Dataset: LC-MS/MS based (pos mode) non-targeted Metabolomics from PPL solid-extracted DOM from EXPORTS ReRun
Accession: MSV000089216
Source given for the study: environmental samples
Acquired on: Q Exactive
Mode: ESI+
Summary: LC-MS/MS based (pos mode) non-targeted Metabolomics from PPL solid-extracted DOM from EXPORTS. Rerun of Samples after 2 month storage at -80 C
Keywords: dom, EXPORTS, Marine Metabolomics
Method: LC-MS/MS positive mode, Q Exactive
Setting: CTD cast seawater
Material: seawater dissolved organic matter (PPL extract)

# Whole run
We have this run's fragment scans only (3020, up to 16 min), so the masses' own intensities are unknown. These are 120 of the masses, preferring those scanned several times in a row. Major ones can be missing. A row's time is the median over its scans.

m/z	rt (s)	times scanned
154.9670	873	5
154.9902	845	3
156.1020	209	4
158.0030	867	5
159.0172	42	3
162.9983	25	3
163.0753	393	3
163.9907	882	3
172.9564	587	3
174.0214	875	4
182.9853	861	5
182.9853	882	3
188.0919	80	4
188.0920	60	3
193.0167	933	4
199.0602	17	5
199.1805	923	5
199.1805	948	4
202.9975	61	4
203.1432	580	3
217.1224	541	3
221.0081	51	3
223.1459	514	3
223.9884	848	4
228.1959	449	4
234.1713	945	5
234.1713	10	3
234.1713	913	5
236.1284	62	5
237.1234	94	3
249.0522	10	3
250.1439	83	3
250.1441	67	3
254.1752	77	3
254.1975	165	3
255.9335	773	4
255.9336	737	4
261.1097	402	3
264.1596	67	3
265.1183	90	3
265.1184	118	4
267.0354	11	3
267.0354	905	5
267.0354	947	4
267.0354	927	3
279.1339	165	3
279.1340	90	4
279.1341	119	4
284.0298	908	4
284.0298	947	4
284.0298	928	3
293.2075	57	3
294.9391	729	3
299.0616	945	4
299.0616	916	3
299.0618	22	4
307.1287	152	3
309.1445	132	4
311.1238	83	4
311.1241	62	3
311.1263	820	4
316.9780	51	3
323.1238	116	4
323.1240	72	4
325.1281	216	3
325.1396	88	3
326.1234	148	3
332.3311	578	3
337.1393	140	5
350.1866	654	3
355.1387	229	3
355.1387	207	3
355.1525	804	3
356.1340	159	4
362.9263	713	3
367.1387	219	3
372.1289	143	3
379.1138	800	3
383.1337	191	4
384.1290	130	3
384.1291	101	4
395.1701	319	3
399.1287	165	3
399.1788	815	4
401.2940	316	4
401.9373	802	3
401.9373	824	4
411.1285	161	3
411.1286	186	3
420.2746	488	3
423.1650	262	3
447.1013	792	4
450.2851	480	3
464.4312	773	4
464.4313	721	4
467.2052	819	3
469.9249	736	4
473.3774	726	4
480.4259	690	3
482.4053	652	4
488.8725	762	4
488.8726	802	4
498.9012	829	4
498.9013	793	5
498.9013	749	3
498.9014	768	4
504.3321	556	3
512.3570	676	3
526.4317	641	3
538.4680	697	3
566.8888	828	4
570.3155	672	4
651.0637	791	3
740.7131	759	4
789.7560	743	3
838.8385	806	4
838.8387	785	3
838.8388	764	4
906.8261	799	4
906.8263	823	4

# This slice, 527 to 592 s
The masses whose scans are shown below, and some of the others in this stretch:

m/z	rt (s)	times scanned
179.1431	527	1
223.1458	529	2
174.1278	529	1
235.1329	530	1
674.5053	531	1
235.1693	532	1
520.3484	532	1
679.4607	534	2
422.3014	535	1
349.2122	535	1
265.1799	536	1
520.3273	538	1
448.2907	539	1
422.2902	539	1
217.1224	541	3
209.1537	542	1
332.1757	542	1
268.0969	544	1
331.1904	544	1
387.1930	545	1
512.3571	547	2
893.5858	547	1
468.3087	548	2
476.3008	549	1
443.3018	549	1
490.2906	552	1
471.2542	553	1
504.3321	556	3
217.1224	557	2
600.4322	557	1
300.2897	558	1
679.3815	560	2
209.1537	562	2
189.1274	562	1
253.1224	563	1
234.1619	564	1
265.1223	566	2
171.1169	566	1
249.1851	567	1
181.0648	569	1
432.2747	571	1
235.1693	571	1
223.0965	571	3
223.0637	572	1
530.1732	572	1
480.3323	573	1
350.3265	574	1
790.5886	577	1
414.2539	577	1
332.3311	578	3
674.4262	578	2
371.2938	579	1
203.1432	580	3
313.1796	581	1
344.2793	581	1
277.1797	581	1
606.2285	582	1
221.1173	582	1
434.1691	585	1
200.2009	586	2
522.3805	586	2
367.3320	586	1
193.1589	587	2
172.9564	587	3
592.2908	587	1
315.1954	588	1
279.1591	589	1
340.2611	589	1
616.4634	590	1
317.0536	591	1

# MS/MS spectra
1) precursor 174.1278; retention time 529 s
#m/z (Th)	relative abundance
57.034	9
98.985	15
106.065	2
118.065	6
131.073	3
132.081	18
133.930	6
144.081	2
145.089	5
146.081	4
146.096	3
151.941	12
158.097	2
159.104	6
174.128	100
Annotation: Ion formula C12H16N+; adduct and structure open.
Chance of each structure for C12H15N [M+H]+: 2,2,4-Trimethyl-1,2-dihydroquinoline, CC1=CC(C)(C)Nc2ccccc21 (36%) | not listed (64%)
Assigned peaks: 106.065: C7H8N+ | 118.065: C8H8N+ | 131.073: C9H9N+• | 132.081: C9H10N+ | 144.081: C10H10N+ | 145.089: C10H11N+• | 146.096: C10H12N+ | 158.097: C11H12N+ | 159.104: C11H13N+• | 174.128: C12H16N+ (precursor)

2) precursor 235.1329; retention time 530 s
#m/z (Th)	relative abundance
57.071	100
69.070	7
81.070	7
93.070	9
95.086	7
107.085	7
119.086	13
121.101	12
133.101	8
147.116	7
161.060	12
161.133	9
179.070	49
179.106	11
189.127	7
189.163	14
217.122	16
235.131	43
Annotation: Likely formula C14H18O3 ([M+H]+, ion C14H19O3+).
Assigned peaks: 57.071: C4H9+ | 69.070: C5H9+ | 81.070: C6H9+ | 93.070: C7H9+ | 95.086: C7H11+ | 107.085: C8H11+ | 119.086: C9H11+ | 121.101: C9H13+ | 133.101: C10H13+ | 147.116: C11H15+ | 161.060: C10H9O2+ | 161.133: C12H17+ | 179.070: C10H11O3+ | 189.127: C13H17O+ | 235.131: C14H19O3+ (precursor)

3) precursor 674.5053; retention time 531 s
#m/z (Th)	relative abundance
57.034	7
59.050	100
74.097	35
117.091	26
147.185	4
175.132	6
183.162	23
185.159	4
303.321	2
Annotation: Ion formula C33H72NO12+; adduct and structure open. Likely class: Organooxygen compounds.
Assigned peaks: 57.034: C3H5O+ | 59.050: C3H7O+ | 117.091: C6H13O2+

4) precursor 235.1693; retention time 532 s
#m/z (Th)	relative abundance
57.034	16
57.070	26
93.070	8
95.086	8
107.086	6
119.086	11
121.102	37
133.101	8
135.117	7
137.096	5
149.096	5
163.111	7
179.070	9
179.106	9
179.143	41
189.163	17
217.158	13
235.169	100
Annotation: Ion formula C15H23O2+; adduct and structure open.
Assigned peaks: 57.034: C3H5O+ | 57.070: C4H9+ | 93.070: C7H9+ | 95.086: C7H11+ | 107.086: C8H11+ | 119.086: C9H11+ | 121.102: C9H13+ | 133.101: C10H13+ | 135.117: C10H15+ | 137.096: C9H13O+ | 149.096: C10H13O+ | 179.106: C11H15O2+ | 179.143: C12H19O+ | 235.169: C15H23O2+ (precursor)

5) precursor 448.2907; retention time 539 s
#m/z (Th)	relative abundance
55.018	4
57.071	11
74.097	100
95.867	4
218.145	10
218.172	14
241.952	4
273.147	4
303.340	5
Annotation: By mass alone: 74.097 C4H12N+. Tentative formulas, best first: C22H42NO8+, score 0.27. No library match.

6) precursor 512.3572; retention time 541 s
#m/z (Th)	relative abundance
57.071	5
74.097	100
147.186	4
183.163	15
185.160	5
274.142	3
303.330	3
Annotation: By mass alone: 74.097 C4H12N+, 57.071 C4H9+. Tentative formulas, best first: C28H50NO7+, score 0.25. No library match.

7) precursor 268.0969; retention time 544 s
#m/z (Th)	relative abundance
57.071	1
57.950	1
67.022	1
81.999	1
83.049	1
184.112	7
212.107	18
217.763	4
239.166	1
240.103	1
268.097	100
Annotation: Ion formula C16H14NO3+; adduct and structure open. Likely class: Coumarins and derivatives.
Assigned peaks: 184.112: C13H14N+ | 212.107: C14H14NO+ | 240.103: C15H14NO2+ | 268.097: C16H14NO3+ (precursor)

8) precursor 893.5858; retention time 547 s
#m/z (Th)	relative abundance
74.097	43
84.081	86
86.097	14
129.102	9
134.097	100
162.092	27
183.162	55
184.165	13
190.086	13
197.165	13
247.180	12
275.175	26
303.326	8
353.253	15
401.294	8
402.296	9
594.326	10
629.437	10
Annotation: By mass alone: 162.092 C10H12NO+, 134.097 C9H12N+, 86.097 C5H12N+, 84.081 C5H10N+. Possible markers: 84.081 (lysine or pipecolate immonium). No formula scored well. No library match.

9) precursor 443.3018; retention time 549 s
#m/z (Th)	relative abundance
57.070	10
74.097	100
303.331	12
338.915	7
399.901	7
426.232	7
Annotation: By mass alone: 74.097 C4H12N+, 57.070 C4H9+. Tentative formulas, best first: C25H39N4O3+, score 0.21. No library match.

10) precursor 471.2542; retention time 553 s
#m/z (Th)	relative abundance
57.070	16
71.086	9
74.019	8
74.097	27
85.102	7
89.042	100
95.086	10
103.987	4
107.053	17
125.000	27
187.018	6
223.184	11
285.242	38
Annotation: Tentative composition C21H44O7PS+.
Assigned peaks: 57.070: C4H9+ | 71.086: C5H11+ | 85.102: C6H13+ | 89.042: C4H9S+ | 95.086: C7H11+ | 107.053: C4H11OS+ | 125.000: C2H6O4P+

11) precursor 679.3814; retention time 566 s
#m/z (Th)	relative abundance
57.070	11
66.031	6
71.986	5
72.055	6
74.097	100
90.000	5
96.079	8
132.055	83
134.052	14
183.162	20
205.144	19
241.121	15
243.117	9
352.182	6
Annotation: By mass alone: 74.097 C4H12N+, 57.070 C4H9+. No formula scored well. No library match.

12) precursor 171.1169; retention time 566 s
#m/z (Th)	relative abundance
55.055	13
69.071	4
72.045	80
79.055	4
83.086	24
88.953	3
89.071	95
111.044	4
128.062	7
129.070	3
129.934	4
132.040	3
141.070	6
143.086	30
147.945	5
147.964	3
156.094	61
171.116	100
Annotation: Ion formula C13H15+; adduct and structure open.

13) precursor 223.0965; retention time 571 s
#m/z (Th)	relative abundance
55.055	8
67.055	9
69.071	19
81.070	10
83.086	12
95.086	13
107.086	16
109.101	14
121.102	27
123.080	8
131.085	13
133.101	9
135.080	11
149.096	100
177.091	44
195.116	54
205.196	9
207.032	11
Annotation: Likely formula C12H14O4 ([M+H]+, ion C12H15O4+).
Assigned peaks: 55.055: C4H7+ | 67.055: C5H7+ | 69.071: C5H9+ | 81.070: C6H9+ | 83.086: C6H11+ | 95.086: C7H11+ | 107.086: C8H11+ | 109.101: C8H13+ | 121.102: C9H13+ | 131.085: C10H11+ | 133.101: C10H13+ | 135.080: C9H11O+ | 149.096: C10H13O+ | 177.091: C11H13O2+

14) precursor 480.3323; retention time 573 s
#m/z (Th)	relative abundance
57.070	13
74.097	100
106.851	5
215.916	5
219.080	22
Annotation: By mass alone: 74.097 C4H12N+, 57.070 C4H9+. No formula scored well. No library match.

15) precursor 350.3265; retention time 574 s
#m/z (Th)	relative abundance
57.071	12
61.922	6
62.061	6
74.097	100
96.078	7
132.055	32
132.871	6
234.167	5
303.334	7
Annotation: Tentative composition C19H44NO4+. This spectrum alone may not be enough to confirm it.
Assigned peaks: 57.071: C4H9+

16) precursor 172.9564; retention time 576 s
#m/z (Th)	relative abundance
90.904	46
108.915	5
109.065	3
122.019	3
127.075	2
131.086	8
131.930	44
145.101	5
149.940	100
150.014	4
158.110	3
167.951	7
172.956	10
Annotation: Likely inorganic or metal-containing ion.

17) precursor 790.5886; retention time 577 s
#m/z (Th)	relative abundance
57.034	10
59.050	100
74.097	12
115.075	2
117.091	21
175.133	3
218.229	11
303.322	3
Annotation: Likely CC(O)COC(C)COC(C)COC(C)COC(C)COC(C)COC(C)COC(C)COC(C)COC(C)COC(C)COC(C)COC(C)CO (C39H80O14, [M+NH4]+).
Chance of each structure for C39H80O14 [M+NH4]+: CC(O)COC(C)COC(C)COC(C)COC(C)COC(C)COC(C)COC(C)COC(C)COC(C)COC(C)COC(C)COC(C)CO (75%) | not listed (25%)
Assigned peaks: 57.034: C3H5O+ | 59.050: C3H7O+ | 117.091: C6H13O2+

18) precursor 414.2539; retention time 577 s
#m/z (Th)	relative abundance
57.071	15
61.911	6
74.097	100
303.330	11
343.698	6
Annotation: Tentative formulas, best first: C27H32N3O+, score 0.52. If right, neutral C27H31N3O, [M+H]+. If C27H32N3O+: assigned product ions: 74.097 C4H12N+, 57.071 C4H9+. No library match.

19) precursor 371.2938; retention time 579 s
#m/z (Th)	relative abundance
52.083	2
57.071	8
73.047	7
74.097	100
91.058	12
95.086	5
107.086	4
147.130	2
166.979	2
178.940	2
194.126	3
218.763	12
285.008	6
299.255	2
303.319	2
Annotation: By mass alone: 74.097 C4H12N+, 57.071 C4H9+. No formula scored well. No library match.

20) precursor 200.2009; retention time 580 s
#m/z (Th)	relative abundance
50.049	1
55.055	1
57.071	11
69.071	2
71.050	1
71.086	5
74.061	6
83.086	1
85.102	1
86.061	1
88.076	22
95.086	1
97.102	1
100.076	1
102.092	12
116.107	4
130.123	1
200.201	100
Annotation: Likely Dodecanamide, CCCCCCCCCCCC(N)=O or a close isomer (C12H25NO, [M+H]+). Likely class: Fatty Acyls.
Assigned peaks: 57.071: C4H9+ | 69.071: C5H9+ | 71.050: C4H7O+ | 71.086: C5H11+ | 74.061: C3H8NO+ | 83.086: C6H11+ | 85.102: C6H13+ | 88.076: C4H10NO+ | 100.076: C5H10NO+ | 102.092: C5H12NO+ | 116.107: C6H14NO+ | 130.123: C7H16NO+ | 200.201: C12H26NO+ (precursor)

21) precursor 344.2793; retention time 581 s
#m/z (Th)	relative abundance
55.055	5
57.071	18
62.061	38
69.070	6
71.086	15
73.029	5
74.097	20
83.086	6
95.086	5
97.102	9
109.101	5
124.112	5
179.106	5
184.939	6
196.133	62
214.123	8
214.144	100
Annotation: Tentative composition C19H38NO4+.
Assigned peaks: 55.055: C4H7+ | 57.071: C4H9+ | 62.061: C2H8NO+ | 69.070: C5H9+ | 71.086: C5H11+ | 73.029: C3H5O2+ | 74.097: C4H12N+ | 83.086: C6H11+ | 95.086: C7H11+ | 97.102: C7H13+ | 109.101: C8H13+ | 124.112: C8H14N+ | 214.144: C11H20NO3+

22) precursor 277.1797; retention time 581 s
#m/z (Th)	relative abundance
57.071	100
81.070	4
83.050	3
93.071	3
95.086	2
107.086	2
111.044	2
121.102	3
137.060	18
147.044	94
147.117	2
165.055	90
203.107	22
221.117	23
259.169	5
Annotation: Likely 3,5-Di-tert-butyl-4-hydroxycinnamic acid, (E)-, CC(C)(C)c1cc(C=CC(=O)O)cc(C(C)(C)C)c1O (C17H24O3, [M+H]+). Likely class: Cinnamic acids and derivatives.
Chance of each structure for C17H24O3 [M+H]+: 3,5-Di-tert-butyl-4-hydroxycinnamic acid, (E)-, CC(C)(C)c1cc(C=CC(=O)O)cc(C(C)(C)C)c1O (70%) | 6,8-ditert-butyl-2-hydroxy-2,3-dihydrochromen-4-one, CC(C)(C)c1cc2c(c(C(C)(C)C)c1)OC(O)CC2=O (4%) | not listed (26%)
Assigned peaks: 57.071: C4H9+ | 137.060: C8H9O2+ | 147.044: C9H7O2+ coumaroyl acylium | 165.055: C9H9O3+ | 203.107: C13H15O2+ | 221.117: C13H17O3+

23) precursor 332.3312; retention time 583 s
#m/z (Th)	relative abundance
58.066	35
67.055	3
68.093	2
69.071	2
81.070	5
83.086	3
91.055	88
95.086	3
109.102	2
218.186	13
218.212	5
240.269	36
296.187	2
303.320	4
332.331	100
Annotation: Likely Benzyl-dimethyl-tetradecylammonium, CCCCCCCCCCCCCC[N+](C)(C)Cc1ccccc1 or a close isomer (C23H42N, [M]+). Likely class: Benzene and substituted derivatives.
Assigned peaks: 58.066: C3H8N+ | 81.070: C6H9+ | 91.055: C7H7+ | 240.269: C16H34N+ | 332.331: C23H42N+ (precursor)

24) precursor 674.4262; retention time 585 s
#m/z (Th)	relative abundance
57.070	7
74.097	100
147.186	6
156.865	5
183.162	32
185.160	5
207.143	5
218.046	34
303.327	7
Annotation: Tentative formulas, best first: C38H60NO9+, score 0.65. If right, neutral C38H59NO9, [M+H]+. If C38H60NO9+: assigned product ions: 218.046 C11H8NO4+, 74.097 C4H12N+, 57.070 C4H9+. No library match.

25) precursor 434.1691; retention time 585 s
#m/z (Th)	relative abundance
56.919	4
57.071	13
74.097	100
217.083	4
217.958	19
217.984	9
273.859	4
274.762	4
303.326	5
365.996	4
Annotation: By mass alone: 74.097 C4H12N+. Tentative formulas, best first: C15H32NO11S+, score 0.09. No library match.

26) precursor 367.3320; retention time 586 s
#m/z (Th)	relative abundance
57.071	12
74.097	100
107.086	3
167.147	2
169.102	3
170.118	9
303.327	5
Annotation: Tentative composition C22H43N2O2+.
Chance of each structure for C22H42N2O2 [M+H]+: N',N'-diethyloctadec-9-enediamide, CCN(CC)C(=O)CCCCCCCC=CCCCCCCCC(N)=O (9%) | not listed (91%)
Assigned peaks: 57.071: C4H9+ | 74.097: C4H12N+ | 170.118: C9H16NO2+

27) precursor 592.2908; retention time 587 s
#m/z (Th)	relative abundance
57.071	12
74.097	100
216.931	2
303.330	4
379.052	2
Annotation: By mass alone: 74.097 C4H12N+. Tentative formulas, best first: C34H42NO8+, score 0.47. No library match.

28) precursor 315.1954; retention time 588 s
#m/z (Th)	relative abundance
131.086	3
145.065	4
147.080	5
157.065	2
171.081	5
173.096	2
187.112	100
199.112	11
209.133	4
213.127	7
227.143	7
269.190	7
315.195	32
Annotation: [M+H]+ of C20H26O3; best candidate, uncertain: CC(C)c1ccc2c(c1)C(=O)CC1C(C)(C(=O)O)CCCC21C. Likely class: Prenol lipids.
Chance of each structure for C20H26O3 [M+H]+: CC(C)c1ccc2c(c1)C(=O)CC1C(C)(C(=O)O)CCCC21C (68%) | CC(C)c1ccc2c(c1)C(=O)CC1C(C)(C)CCCC21C(=O)O (6%) | CC(C)c1ccc2c(c1)C(=O)CC1C(C)(OC=O)CCCC21C (5%) | CC(C)c1ccc2c(c1)CC(=O)C1C(C)(C(=O)O)CCCC21C (4%) | CC(C)c1ccc2c(c1)C(=O)CC1(C)C(C(=O)O)CCCC21C (4%) | not listed (13%)
Assigned peaks: 147.080: C10H11O+ | 171.081: C12H11O+ | 187.112: C13H15O+ | 199.112: C14H15O+ | 213.127: C15H17O+ | 227.143: C16H19O+ | 315.195: C20H27O3+ (precursor)

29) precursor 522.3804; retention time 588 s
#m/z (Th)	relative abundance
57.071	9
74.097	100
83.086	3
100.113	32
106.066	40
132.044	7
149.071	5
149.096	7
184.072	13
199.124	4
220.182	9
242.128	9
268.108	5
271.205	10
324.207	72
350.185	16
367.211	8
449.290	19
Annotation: Tentative composition C30H52NO6+. A better scan would help confirm this.
Assigned peaks: 57.071: C4H9+ | 74.097: C4H12N+ | 100.113: C6H14N+ | 106.066: C7H8N+ | 132.044: C8H6NO+ | 149.096: C10H13O+ | 449.290: C26H41O6+

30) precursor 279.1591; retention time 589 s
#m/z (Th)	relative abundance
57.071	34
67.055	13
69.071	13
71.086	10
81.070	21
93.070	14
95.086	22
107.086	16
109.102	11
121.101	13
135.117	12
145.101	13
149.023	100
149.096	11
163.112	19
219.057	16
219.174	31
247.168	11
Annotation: Tentatively Dibutyl phthalate, CCCCOC(=O)c1ccccc1C(=O)OCCCC or a related isomer (C16H22O4, [M+H]+). Likely class: Benzene and substituted derivatives.
Assigned peaks: 57.071: C4H9+ | 67.055: C5H7+ | 69.071: C5H9+ | 71.086: C5H11+ | 81.070: C6H9+ | 93.070: C7H9+ | 95.086: C7H11+ | 107.086: C8H11+ | 109.102: C8H13+ | 121.101: C9H13+ | 135.117: C10H15+ | 145.101: C11H13+ | 149.023: C8H5O3+ | 149.096: C10H13O+ | 163.112: C11H15O+

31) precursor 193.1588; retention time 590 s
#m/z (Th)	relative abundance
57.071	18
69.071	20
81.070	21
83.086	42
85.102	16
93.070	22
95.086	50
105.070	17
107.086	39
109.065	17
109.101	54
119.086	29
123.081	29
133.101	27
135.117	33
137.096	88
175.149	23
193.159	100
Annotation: Likely formula C13H20O ([M+H]+, ion C13H21O+).
Chance of each structure for C13H20O [M+H]+: beta-ionone, CC(=O)C=CC1=C(C)CCCC1(C)C (29%) | 2-methyl-3-(2,6,6-trimethylcyclohex-2-en-1-yl)prop-2-enal, CC(C=O)=CC1C(C)=CCCC1(C)C (4%) | 3a,6-dimethyl-6a-propan-2-yl-3,4-dihydro-1H-pentalen-2-one, CC1=CCC2(C)CC(=O)CC12C(C)C (4%) | CC(C)=C1CCC2(C)CC(=O)CC12C (3%) | not listed (60%)
Assigned peaks: 57.071: C4H9+ | 69.071: C5H9+ | 81.070: C6H9+ | 83.086: C6H11+ | 85.102: C6H13+ | 93.070: C7H9+ | 95.086: C7H11+ | 105.070: C8H9+ | 107.086: C8H11+ | 109.065: C7H9O+ | 109.101: C8H13+ | 119.086: C9H11+ | 123.081: C8H11O+ | 133.101: C10H13+ | 135.117: C10H15+ | 137.096: C9H13O+ | 175.149: C13H19+ | 193.159: C13H21O+ (precursor)

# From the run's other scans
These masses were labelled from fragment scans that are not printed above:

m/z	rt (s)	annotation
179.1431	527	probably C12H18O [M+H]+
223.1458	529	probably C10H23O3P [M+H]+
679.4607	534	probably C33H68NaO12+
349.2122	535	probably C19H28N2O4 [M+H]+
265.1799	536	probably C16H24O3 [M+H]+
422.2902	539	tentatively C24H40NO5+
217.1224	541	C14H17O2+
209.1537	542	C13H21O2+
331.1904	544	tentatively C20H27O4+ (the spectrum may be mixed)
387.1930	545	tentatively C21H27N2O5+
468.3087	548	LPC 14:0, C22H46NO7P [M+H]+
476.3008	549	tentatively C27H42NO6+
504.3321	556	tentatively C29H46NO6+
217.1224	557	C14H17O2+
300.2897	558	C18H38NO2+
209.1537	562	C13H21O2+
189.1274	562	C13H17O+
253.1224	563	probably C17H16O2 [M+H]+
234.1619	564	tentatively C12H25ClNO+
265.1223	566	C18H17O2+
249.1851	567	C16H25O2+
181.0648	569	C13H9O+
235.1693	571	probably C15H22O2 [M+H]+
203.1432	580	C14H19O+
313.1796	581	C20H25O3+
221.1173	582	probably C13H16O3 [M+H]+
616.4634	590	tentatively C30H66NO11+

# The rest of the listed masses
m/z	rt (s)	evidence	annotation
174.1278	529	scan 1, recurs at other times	C12H16N+ (perhaps background, or a peak's tail)
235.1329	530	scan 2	probably C14H18O3 [M+H]+
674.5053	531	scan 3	C33H72NO12+
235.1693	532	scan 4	C15H23O2+
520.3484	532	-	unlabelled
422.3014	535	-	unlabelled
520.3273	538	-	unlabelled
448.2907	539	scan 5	unlabelled
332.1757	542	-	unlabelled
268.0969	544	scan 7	C16H14NO3+
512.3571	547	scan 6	unlabelled
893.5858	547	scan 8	unlabelled
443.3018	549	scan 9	unlabelled
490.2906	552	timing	probably [M+Na]+ of the molecule that gives 468.3087 (LPC 14:0)
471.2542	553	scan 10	tentatively C21H44O7PS+
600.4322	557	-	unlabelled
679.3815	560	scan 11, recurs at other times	unlabelled (perhaps background, or a peak's tail)
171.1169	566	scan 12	probably C13H15+
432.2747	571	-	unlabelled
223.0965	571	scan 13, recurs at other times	probably C12H14O4 [M+H]+ (perhaps background, or a peak's tail)
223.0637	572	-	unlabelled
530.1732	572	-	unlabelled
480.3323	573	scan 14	unlabelled
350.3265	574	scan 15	tentatively C19H44NO4+
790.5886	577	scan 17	likely CC(O)COC(C)COC(C)COC(C)COC(C)COC(C)COC(C)COC(C)COC(C)COC(C)COC(C)COC(C)COC(C)CO, C39H80O14 [M+NH4]+, usually a lab contaminant
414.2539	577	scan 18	unlabelled
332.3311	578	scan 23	likely Benzyl-dimethyl-tetradecylammonium or an isomer, C23H42N [M]+, usually a lab contaminant
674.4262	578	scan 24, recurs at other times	unlabelled (perhaps background, or a peak's tail)
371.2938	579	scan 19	unlabelled
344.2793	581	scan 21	tentatively C19H38NO4+
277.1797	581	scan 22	likely 3,5-Di-tert-butyl-4-hydroxycinnamic acid, (E)-, C17H24O3 [M+H]+, usually a lab contaminant
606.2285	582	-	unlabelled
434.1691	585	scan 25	unlabelled
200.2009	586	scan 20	likely Dodecanamide or an isomer, C12H25NO [M+H]+, usually a lab contaminant
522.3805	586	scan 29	tentatively C30H52NO6+
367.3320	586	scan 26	tentatively C22H43N2O2+
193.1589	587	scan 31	probably C13H20O [M+H]+
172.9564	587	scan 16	probably an inorganic or metal-containing ion
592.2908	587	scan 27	unlabelled
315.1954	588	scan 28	tentatively CC(C)c1ccc2c(c1)C(=O)CC1C(C)(C(=O)O)CCCC21C, C20H26O3 [M+H]+
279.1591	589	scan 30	tentatively Dibutyl phthalate or an isomer, C16H22O4 [M+H]+, usually a lab contaminant
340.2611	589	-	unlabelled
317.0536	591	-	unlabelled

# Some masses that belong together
- At 548 s, 2 masses probably come from one molecule, LPC 14:0 (C22H46NO7P): 468.3087 [M+H]+ and 490.2906 [M+Na]+.